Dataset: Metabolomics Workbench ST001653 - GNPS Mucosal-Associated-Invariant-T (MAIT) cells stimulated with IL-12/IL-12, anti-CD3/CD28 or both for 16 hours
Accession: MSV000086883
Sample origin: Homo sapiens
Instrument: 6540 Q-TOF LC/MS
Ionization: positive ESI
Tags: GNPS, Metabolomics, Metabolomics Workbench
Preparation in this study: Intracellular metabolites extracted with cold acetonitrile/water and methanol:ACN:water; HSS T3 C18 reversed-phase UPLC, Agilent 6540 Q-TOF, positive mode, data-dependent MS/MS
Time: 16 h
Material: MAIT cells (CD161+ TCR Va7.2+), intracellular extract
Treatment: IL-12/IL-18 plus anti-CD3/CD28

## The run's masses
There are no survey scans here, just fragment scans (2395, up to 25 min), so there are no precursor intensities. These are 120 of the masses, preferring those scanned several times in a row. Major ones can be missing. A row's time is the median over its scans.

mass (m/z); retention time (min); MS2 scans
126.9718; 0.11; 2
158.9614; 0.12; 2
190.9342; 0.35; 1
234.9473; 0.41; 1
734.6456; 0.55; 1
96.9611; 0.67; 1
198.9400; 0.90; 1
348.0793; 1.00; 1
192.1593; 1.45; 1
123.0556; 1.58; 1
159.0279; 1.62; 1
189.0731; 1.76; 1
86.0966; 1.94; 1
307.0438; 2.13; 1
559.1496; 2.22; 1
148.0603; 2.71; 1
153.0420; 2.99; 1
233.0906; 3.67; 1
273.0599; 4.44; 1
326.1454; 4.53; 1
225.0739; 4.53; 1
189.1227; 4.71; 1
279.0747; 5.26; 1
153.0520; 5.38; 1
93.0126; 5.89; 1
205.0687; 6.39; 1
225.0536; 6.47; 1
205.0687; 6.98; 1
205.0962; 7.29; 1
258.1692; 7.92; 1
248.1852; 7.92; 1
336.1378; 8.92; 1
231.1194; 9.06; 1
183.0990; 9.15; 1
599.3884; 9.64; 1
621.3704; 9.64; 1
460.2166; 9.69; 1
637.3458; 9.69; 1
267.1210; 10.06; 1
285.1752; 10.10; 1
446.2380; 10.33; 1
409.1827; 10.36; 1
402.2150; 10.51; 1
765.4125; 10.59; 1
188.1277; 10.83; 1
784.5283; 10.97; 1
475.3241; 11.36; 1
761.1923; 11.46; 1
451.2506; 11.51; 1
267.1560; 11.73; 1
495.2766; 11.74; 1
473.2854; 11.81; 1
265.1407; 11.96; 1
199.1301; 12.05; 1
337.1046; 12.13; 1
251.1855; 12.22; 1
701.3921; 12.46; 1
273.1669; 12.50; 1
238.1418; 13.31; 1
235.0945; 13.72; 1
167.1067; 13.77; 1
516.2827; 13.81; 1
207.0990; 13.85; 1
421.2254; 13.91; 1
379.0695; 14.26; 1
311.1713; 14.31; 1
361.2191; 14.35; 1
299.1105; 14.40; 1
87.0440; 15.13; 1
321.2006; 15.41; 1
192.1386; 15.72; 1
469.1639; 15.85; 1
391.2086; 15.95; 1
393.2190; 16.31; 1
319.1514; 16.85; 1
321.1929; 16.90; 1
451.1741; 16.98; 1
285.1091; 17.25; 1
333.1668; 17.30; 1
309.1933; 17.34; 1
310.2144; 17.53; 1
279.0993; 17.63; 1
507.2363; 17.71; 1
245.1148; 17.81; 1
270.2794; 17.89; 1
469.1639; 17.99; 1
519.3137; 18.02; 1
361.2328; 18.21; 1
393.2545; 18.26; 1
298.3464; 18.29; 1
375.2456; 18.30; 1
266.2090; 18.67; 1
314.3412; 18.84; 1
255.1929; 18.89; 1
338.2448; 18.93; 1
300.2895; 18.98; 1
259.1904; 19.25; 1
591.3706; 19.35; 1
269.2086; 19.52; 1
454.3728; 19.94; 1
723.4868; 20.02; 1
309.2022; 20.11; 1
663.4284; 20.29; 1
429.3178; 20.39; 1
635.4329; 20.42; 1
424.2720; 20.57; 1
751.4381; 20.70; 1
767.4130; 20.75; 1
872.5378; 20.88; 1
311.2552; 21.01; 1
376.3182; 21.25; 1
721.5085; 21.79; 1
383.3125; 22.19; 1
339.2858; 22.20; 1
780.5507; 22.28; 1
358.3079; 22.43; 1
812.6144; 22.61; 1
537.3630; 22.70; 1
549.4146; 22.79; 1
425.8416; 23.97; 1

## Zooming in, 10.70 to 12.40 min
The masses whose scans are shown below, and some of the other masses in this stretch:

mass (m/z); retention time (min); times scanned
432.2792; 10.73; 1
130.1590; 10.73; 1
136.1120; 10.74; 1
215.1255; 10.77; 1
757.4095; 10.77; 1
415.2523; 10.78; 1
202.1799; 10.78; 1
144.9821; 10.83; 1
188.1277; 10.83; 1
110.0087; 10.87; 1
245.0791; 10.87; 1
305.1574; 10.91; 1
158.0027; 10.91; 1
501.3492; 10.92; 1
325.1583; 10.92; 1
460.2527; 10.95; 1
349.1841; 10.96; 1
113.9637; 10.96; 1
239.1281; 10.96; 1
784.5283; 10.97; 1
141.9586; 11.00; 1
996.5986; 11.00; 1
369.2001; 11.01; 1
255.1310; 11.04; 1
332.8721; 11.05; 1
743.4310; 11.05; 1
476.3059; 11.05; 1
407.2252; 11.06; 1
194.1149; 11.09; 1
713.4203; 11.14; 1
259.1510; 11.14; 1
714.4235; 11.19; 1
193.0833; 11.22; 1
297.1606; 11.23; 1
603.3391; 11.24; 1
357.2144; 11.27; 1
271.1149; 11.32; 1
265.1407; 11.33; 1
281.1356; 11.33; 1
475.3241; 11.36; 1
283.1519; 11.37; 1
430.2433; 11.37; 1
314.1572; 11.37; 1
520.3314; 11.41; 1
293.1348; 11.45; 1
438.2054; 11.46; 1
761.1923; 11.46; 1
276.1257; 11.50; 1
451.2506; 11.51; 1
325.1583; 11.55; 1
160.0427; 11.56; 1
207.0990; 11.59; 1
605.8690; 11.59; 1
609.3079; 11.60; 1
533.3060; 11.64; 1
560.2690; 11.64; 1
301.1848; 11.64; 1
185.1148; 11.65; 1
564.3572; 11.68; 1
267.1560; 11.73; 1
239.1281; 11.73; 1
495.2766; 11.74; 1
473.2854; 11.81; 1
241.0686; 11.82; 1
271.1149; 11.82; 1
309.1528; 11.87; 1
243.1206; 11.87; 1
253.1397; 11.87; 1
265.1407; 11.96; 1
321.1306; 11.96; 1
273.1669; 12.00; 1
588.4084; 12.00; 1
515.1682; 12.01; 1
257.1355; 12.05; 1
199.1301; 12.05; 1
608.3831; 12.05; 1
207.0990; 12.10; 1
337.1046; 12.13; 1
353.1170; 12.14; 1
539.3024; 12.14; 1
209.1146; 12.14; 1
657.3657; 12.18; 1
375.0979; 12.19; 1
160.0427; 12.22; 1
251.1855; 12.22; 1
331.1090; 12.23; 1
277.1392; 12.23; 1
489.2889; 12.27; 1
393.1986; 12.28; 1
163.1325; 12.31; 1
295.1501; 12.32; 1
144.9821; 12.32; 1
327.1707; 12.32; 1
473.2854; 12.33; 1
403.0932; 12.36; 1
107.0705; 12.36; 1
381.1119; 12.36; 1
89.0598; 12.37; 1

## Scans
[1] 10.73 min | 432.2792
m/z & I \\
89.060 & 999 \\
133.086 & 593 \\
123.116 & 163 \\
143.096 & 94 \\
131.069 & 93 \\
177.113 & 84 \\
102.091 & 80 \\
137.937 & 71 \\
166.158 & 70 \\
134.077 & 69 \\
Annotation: Ion formula probably C18H42NO10+. Confidence 0.63.
Annotated peaks: 89.060 C4H9O2+; 102.091 C5H12NO+; 123.116 C9H15+; 131.069 C6H11O3+; 133.086 C6H13O3+; 166.158 C11H20N+; 177.113 C8H17O4+

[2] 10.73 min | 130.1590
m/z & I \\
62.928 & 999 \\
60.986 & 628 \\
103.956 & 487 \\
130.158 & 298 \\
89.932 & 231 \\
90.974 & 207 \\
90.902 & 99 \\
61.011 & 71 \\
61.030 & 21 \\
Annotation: Ion formula probably C8H20N+. Much of the strong signal is not assigned to this ion.

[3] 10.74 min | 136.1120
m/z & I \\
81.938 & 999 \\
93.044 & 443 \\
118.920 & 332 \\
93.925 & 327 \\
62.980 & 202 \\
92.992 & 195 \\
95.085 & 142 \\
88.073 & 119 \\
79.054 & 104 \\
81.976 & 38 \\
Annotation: Ion formula probably C9H14N+. Much of the strong signal is not assigned to this ion.

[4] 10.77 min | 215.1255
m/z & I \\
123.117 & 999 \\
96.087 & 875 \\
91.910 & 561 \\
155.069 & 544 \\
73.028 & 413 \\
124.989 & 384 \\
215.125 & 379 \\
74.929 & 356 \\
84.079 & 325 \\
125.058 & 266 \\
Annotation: Low-mass fragments fit 73.028 C3H5O2+. No confident formula. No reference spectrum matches.

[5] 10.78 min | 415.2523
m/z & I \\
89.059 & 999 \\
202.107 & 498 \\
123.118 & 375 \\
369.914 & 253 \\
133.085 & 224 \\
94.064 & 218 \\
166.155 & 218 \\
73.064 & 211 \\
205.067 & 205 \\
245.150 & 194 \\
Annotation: Low-mass fragments fit 123.118 C9H15+, 94.064 C6H8N+. No confident formula. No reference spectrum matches.

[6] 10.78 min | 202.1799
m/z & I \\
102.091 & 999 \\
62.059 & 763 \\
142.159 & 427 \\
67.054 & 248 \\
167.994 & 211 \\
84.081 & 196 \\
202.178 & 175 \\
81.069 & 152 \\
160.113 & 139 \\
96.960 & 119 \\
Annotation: Likely 4-Hydroxy-1-(2-hydroxyethyl)-2,2,6,6-tetramethylpiperidine, CC1(C)CC(O)CC(C)(C)N1CCO (C11H23NO2, [M+H]+). Confidence 0.81.
Structure candidates for C11H23NO2 [M+H]+, most likely first: 0.81 4-Hydroxy-1-(2-hydroxyethyl)-2,2,6,6-tetramethylpiperidine, CC1(C)CC(O)CC(C)(C)N1CCO; 0.19 none of these
Annotated peaks: 62.059 C2H8NO+; 67.054 C5H7+; 81.069 C6H9+; 84.081 C5H10N+ tetrahydropyridinium (piperidine type); 102.091 C5H12NO+; 142.159 C9H20N+ (C2H4O2 lost); 202.178 C11H24NO2+ precursor

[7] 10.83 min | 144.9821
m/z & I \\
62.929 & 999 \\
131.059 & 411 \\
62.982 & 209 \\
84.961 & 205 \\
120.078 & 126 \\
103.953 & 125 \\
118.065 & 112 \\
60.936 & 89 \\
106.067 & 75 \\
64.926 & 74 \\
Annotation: Reads as inorganic or metal-containing ion. This scan alone may not settle the call. Confidence 0.78.

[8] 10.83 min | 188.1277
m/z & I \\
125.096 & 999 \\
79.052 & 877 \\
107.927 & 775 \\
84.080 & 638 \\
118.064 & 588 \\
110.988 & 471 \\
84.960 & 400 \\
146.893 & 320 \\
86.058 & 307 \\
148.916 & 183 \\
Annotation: Ion formula probably C9H18NO3+. Much of the strong signal is not assigned to this ion.

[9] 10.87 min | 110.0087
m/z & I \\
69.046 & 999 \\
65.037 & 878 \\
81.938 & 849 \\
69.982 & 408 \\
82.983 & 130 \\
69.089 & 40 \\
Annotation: Reads as inorganic or metal-containing ion. This scan alone may not settle the call. Confidence 0.78.

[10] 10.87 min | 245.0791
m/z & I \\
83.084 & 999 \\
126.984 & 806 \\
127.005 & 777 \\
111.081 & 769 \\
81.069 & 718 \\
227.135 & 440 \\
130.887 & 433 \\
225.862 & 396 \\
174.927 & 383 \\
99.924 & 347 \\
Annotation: Low-mass fragments fit 111.081 C7H11O+, 81.069 C6H9+. No confident formula. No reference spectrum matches.

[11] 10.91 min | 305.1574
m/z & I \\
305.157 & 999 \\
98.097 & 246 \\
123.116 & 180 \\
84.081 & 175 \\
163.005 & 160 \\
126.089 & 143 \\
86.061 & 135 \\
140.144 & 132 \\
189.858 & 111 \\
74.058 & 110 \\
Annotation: Low-mass fragments fit 140.144 C9H18N+, 123.116 C9H15+, 98.097 C6H12N+, 86.061 C4H8NO+, 84.081 C5H10N+. Commonly read as 84.081 (lysine or pipecolate immonium), though other structures fit. No confident formula. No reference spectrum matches.

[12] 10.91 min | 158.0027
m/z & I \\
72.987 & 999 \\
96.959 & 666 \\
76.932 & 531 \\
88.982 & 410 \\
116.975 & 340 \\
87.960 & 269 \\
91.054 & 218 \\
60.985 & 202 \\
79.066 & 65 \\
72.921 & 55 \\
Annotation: Reads as inorganic or metal-containing ion. Confidence 0.65.

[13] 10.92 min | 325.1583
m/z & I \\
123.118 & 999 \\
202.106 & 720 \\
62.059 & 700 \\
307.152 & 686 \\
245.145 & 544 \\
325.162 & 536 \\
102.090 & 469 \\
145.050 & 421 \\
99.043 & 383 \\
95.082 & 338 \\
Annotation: Low-mass fragments fit 123.118 C9H15+. No confident formula. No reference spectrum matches.

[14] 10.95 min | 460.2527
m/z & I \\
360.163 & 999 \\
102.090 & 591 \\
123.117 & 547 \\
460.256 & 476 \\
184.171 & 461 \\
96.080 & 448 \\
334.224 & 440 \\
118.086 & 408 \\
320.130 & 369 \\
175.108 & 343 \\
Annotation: Low-mass fragments fit 123.117 C9H15+, 118.086 C5H12NO2+. No confident formula. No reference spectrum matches.

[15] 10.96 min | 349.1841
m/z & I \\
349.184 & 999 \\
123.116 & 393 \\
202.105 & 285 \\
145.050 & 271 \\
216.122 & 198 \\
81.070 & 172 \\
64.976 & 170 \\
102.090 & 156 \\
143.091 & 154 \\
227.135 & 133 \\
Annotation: Low-mass fragments fit 123.116 C9H15+, 81.070 C6H9+. No confident formula. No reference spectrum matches.

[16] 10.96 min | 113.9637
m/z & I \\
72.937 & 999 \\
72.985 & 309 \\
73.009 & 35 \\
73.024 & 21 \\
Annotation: Reads as inorganic or metal-containing ion. This scan alone may not settle the call. Confidence 0.76.

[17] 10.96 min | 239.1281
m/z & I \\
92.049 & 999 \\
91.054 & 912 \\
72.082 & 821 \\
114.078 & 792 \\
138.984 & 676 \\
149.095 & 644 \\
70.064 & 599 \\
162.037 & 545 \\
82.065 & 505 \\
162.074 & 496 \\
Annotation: Low-mass fragments fit 92.049 C6H6N+, 91.054 C7H7+. Commonly read as 91.054 (benzyl or tropylium), though other structures fit. No confident formula. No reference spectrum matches.

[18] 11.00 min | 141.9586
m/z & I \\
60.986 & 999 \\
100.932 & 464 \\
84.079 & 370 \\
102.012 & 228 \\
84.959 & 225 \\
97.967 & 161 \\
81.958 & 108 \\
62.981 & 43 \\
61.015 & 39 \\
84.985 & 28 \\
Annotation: Reads as inorganic or metal-containing ion. Confidence 0.80.

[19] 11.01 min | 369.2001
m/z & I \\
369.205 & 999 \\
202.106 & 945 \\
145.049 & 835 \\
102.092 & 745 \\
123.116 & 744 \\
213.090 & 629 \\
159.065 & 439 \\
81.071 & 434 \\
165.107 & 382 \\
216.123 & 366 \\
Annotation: Low-mass fragments fit 102.092 C5H12NO+. No confident formula. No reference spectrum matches.

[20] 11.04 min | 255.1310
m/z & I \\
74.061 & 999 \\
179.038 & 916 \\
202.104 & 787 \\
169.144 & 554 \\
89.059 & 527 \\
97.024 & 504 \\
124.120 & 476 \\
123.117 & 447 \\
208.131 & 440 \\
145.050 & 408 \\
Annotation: Low-mass fragments fit 74.061 C3H8NO+. No confident formula. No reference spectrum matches.

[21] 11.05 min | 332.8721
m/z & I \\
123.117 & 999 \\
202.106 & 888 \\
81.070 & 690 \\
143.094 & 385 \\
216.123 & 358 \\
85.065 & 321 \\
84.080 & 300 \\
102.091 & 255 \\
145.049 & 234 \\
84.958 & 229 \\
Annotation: Low-mass fragments fit 123.117 C9H15+, 84.080 C5H10N+, 81.070 C6H9+. Commonly read as 84.080 (lysine or pipecolate immonium), though other structures fit. No confident formula. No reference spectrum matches.

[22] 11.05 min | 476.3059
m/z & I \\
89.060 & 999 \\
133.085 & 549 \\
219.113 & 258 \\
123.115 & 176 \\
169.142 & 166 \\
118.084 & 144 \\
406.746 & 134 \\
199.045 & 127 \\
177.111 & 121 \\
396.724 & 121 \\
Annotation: Likely decaethylene glycol, OCCOCCOCCOCCOCCOCCOCCOCCOCCOCCO (C20H42O11, [M+NH4]+). Confidence 0.83. Class: Organooxygen compounds.
Structure candidates for C20H42O11 [M+NH4]+, most likely first: 0.83 decaethylene glycol, OCCOCCOCCOCCOCCOCCOCCOCCOCCOCCO; 0.05 COC(COCCOCCOCCOCCOCCOCCOCCOCCO)OC; 0.12 none of these
Annotated peaks: 89.060 C4H9O2+; 133.085 C6H13O3+; 199.045 C5H11O8+

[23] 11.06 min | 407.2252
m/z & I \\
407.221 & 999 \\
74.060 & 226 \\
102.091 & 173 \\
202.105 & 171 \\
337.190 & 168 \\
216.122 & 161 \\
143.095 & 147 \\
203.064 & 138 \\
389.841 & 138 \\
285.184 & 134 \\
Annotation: Low-mass fragments fit 74.060 C3H8NO+. No confident formula. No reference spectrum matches.

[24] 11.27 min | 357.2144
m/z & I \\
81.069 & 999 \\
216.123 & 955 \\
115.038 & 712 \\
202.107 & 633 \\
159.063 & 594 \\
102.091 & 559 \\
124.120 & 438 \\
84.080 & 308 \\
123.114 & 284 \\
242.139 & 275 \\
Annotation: Low-mass fragments fit 115.038 C5H7O3+, 84.080 C5H10N+, 81.069 C6H9+. Commonly read as 84.080 (lysine or pipecolate immonium), though other structures fit. No confident formula. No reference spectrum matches.

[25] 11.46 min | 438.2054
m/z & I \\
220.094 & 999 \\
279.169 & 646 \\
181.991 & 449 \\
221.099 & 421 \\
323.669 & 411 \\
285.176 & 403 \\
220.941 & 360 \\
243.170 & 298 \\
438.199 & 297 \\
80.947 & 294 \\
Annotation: No confident formula. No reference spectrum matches.

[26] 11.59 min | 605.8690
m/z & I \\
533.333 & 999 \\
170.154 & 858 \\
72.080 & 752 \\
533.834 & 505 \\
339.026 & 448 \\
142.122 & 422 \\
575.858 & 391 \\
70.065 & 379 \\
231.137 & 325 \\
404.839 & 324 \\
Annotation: Losses from the precursor: CH2O to 575.858. Low-mass fragments fit 170.154 C10H20NO+, 72.080 C4H10N+, 70.065 C4H8N+. Commonly read as 70.065 (proline immonium), though other structures fit. No confident formula. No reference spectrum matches.

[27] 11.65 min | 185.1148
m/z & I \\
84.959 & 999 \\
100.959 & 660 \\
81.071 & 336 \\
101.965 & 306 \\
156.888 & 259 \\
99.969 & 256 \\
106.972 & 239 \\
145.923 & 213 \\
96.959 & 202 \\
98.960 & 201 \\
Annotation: No confident formula. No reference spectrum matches.

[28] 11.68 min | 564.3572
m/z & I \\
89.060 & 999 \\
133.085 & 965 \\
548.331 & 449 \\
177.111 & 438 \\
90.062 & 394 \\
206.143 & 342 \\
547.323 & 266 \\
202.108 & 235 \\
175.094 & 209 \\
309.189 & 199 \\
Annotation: Ion formula C24H54NO13+; adduct and structure open. Confidence 0.94. Class: Organooxygen compounds.
Annotated peaks: 89.060 C4H9O2+; 133.085 C6H13O3+; 177.111 C8H17O4+; 202.108 C9H16NO4+; 309.189 C14H29O7+; 548.331 C23H50NO13+ (CH4 lost)

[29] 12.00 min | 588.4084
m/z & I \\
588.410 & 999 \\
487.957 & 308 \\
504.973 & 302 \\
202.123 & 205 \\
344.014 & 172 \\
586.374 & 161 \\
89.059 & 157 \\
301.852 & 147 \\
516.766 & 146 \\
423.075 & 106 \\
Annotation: Low-mass fragments fit 89.059 C4H9O2+. Commonly read as 89.059 (polyethylene glycol unit), though other structures fit. No confident formula. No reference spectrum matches.

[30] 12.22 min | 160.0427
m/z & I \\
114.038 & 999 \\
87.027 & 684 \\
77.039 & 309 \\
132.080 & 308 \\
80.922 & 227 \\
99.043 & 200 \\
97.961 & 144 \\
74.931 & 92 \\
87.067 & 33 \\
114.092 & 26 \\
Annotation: Ion C6H10NO2S+, likely [M+H]+ of C6H9NO2S; structure open. Confidence 0.91.
Annotated peaks: 77.039 C6H5+; 87.027 C4H7S+ (C2H3NO2 lost); 99.043 C5H7O2+ (CH3NS lost); 114.038 C5H8NS+ (CH2O2 lost)

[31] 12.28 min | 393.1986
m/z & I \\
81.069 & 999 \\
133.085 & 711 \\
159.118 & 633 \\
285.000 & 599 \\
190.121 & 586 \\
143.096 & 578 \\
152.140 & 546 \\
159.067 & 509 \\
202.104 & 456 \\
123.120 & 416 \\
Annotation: Losses from the precursor: C8H13NO5 to 190.121. Low-mass fragments fit 81.069 C6H9+. No confident formula. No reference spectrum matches.

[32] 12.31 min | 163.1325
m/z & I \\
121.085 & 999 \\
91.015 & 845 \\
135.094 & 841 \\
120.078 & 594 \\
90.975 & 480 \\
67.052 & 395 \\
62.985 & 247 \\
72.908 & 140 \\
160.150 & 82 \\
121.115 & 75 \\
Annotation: Ion formula C8H19O3+; adduct and structure open. This scan alone may not settle the call. Much of the strong signal is not assigned to this ion.

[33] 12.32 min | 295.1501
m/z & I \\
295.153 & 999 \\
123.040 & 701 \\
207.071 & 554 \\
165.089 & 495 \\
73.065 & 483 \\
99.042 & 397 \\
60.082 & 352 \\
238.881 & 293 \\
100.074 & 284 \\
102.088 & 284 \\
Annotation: Low-mass fragments fit 73.065 C4H9O+, 60.082 C3H10N+. No confident formula. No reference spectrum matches.

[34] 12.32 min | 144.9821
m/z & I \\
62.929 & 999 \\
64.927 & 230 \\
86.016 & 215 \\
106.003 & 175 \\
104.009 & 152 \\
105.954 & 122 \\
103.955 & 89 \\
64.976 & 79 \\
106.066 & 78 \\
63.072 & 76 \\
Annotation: Reads as inorganic or metal-containing ion. Confidence 0.80.

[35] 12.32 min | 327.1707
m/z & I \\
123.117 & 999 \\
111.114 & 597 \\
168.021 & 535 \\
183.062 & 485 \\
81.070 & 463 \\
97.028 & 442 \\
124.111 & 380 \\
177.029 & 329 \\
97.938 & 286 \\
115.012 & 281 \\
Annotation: Low-mass fragments fit 123.117 C9H15+, 81.070 C6H9+. No confident formula. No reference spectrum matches.

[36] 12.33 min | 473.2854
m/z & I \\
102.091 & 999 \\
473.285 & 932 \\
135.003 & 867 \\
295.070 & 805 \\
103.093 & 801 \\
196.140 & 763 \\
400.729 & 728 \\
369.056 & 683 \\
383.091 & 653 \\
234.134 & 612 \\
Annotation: No confident formula. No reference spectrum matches.

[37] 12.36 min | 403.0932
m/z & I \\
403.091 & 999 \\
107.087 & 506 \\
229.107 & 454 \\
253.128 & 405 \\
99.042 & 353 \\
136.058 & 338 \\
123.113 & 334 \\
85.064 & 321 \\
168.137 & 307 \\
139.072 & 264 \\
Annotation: Ion formula probably C17H20N2NaO6S+. This ion alone may not settle the call. Confidence 0.62.
Annotated peaks: 85.064 C5H9O+; 99.042 C3H8NaO2+; 139.072 C6H12NaO2+; 229.107 C11H17O5+; 403.091 C17H20N2NaO6S+ precursor

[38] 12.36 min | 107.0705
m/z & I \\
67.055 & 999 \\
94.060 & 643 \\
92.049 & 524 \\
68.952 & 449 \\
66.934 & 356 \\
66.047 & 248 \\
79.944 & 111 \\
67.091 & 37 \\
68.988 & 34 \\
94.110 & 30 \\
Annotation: Ion formula probably C4H11O3+. This scan alone may not settle the call. Much of the strong signal is not assigned to this ion.

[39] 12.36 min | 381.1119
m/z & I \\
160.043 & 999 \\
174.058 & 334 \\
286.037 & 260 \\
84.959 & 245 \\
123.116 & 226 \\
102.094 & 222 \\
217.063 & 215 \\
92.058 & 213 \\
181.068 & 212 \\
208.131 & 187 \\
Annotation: Ion formula probably C17H21N2O6S+. This scan alone may not settle the call. Confidence 0.66.
Annotated peaks: 123.116 C9H15+; 160.043 C6H10NO2S+; 174.058 C7H12NO2S+; 181.068 C10H13OS+; 217.063 C8H13N2O3S+; 286.037 C11H12NO6S+ (C6H9N lost)

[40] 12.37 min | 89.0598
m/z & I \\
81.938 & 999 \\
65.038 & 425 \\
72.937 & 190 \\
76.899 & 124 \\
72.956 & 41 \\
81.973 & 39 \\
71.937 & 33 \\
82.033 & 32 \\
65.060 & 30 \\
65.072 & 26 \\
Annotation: Ion formula probably C4H9O2+. This ion alone may not settle the call. Much of the strong signal is not assigned to this ion.

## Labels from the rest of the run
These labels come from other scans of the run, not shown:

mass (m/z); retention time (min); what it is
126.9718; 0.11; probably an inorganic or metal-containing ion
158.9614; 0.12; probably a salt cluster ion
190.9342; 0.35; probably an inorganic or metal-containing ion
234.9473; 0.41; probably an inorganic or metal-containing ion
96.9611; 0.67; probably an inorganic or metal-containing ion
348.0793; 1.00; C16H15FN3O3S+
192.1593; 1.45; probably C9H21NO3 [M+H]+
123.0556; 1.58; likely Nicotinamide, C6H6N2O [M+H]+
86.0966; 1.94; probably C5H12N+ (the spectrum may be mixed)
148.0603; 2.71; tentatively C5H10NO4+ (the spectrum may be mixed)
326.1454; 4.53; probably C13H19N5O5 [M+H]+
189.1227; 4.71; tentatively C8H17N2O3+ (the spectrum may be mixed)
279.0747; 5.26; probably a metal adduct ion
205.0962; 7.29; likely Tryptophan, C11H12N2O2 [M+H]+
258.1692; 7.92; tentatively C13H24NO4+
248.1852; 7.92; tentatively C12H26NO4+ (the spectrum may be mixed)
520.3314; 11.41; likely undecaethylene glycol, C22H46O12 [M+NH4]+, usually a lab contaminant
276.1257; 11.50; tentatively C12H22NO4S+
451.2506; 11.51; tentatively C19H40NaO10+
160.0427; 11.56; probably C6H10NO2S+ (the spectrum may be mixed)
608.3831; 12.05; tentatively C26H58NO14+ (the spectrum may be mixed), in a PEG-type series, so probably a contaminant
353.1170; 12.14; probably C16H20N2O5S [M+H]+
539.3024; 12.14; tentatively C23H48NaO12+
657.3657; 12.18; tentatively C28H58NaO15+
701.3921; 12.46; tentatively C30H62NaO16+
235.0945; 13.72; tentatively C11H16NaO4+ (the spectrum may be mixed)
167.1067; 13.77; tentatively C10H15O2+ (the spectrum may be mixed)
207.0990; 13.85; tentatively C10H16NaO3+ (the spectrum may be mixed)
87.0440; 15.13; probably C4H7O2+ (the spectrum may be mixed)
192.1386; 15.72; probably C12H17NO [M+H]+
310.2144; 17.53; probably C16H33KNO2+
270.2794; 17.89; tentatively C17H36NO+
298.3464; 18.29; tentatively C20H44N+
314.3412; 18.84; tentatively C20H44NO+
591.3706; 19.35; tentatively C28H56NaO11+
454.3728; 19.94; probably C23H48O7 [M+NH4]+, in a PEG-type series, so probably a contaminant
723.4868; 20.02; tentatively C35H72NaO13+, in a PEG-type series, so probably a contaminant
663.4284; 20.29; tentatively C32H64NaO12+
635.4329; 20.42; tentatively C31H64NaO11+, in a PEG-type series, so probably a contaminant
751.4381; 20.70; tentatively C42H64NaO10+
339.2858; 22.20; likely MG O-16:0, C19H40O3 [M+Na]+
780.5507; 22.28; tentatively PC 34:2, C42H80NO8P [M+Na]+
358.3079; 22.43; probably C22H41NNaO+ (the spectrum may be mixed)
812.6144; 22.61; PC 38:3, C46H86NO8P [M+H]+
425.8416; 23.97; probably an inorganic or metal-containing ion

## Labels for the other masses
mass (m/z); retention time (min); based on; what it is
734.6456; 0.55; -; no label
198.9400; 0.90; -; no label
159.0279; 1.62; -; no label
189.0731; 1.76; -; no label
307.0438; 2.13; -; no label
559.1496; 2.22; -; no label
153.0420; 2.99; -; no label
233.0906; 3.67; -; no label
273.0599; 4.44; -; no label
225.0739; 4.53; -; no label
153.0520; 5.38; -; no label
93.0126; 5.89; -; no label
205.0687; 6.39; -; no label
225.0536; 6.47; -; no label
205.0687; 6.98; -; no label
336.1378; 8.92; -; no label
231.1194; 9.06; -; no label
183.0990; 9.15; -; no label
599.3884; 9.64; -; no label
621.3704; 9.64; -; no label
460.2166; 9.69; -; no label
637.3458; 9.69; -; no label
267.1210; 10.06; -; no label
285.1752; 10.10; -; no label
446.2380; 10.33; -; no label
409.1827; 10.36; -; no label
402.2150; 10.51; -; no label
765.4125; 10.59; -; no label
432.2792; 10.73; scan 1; tentatively C18H42NO10+, in a PEG-type series, so probably a contaminant
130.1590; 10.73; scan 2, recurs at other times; tentatively C8H20N+ (the spectrum may be mixed) (perhaps background, or a peak's tail)
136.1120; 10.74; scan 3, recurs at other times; tentatively C9H14N+ (the spectrum may be mixed) (perhaps background, or a peak's tail)
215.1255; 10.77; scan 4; no label
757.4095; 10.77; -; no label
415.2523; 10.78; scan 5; no label
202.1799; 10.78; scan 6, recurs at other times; likely 4-Hydroxy-1-(2-hydroxyethyl)-2,2,6,6-tetramethylpiperidine, C11H23NO2 [M+H]+, usually a lab contaminant (perhaps background, or a peak's tail)
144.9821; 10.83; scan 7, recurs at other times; probably an inorganic or metal-containing ion (perhaps background, or a peak's tail)
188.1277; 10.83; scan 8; tentatively C9H18NO3+ (the spectrum may be mixed)
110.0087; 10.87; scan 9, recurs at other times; probably an inorganic or metal-containing ion (perhaps background, or a peak's tail)
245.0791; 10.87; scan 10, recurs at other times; no label (perhaps background, or a peak's tail)
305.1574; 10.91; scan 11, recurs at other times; no label (perhaps background, or a peak's tail)
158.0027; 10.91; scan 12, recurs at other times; probably an inorganic or metal-containing ion (perhaps background, or a peak's tail)
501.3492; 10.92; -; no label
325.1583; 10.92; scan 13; no label
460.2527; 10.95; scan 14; no label
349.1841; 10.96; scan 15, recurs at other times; no label (perhaps background, or a peak's tail)
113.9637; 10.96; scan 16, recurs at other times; probably an inorganic or metal-containing ion (perhaps background, or a peak's tail)
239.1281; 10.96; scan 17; no label
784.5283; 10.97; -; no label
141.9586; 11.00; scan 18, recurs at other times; probably an inorganic or metal-containing ion (perhaps background, or a peak's tail)
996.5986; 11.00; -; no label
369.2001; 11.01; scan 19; no label
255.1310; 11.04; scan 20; no label
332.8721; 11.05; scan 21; no label
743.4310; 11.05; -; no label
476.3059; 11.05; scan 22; likely decaethylene glycol, C20H42O11 [M+NH4]+, usually a lab contaminant
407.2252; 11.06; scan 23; no label
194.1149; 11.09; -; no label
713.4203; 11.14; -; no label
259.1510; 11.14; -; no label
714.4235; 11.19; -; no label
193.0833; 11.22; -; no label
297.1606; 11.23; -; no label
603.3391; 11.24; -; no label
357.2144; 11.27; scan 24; no label
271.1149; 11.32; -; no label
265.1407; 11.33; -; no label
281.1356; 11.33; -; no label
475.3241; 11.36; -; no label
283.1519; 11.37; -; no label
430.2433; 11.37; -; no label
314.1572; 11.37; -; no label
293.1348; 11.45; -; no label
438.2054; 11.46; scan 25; no label
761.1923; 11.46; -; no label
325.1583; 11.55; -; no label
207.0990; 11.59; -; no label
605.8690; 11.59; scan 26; no label
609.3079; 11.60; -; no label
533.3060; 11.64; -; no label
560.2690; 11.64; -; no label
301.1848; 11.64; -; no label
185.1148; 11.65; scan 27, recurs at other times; no label (perhaps background, or a peak's tail)
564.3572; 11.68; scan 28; C24H54NO13+, in a PEG-type series, so probably a contaminant
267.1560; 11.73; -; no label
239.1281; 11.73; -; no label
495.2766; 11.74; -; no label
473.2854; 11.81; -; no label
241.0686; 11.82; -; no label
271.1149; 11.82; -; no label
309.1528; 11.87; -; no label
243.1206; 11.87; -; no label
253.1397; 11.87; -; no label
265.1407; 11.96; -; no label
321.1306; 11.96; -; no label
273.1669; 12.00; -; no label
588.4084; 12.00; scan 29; no label
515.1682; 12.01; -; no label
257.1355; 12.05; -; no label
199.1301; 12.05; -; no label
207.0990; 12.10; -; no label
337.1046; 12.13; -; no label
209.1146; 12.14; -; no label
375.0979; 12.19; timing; probably [M+Na]+ of the molecule that gives 353.1170 (C16H20N2O5S)
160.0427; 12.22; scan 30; probably C6H9NO2S [M+H]+
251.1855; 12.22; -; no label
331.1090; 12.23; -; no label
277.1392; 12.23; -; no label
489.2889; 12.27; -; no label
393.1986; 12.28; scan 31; no label
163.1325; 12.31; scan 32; probably C8H19O3+ (the spectrum may be mixed)
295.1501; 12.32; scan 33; no label
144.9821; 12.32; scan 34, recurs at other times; probably an inorganic or metal-containing ion (perhaps background, or a peak's tail)
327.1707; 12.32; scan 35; no label
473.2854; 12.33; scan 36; no label
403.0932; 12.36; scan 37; tentatively C17H20N2NaO6S+
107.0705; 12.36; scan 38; tentatively C4H11O3+ (the spectrum may be mixed)
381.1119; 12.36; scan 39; tentatively C17H21N2O6S+
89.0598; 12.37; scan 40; tentatively C4H9O2+ (the spectrum may be mixed)
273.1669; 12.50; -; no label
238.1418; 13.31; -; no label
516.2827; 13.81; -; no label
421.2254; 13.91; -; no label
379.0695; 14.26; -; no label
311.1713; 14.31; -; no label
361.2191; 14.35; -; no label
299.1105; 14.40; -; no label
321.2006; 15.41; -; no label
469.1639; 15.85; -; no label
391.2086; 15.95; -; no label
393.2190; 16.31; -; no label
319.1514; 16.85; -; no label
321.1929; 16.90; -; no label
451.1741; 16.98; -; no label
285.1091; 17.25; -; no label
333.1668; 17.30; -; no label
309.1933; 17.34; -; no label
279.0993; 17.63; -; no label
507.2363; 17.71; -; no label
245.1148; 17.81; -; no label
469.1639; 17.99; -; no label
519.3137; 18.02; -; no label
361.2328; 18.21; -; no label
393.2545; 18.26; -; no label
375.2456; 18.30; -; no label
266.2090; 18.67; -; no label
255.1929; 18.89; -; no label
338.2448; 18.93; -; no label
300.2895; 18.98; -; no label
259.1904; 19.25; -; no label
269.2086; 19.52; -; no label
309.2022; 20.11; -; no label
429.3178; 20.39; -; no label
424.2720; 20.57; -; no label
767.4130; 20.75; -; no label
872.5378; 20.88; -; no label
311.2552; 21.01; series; probably an ethoxylated polymer, one of a series with steps of C2H4O
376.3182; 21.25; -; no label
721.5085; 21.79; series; probably an ethoxylated polymer, one of a series with steps of C2H4O
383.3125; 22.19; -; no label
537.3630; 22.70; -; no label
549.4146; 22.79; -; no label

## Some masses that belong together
- At 12.14 min, 2 masses probably come from one molecule, C16H20N2O5S: 353.1170 [M+H]+ and 375.0979 [M+Na]+.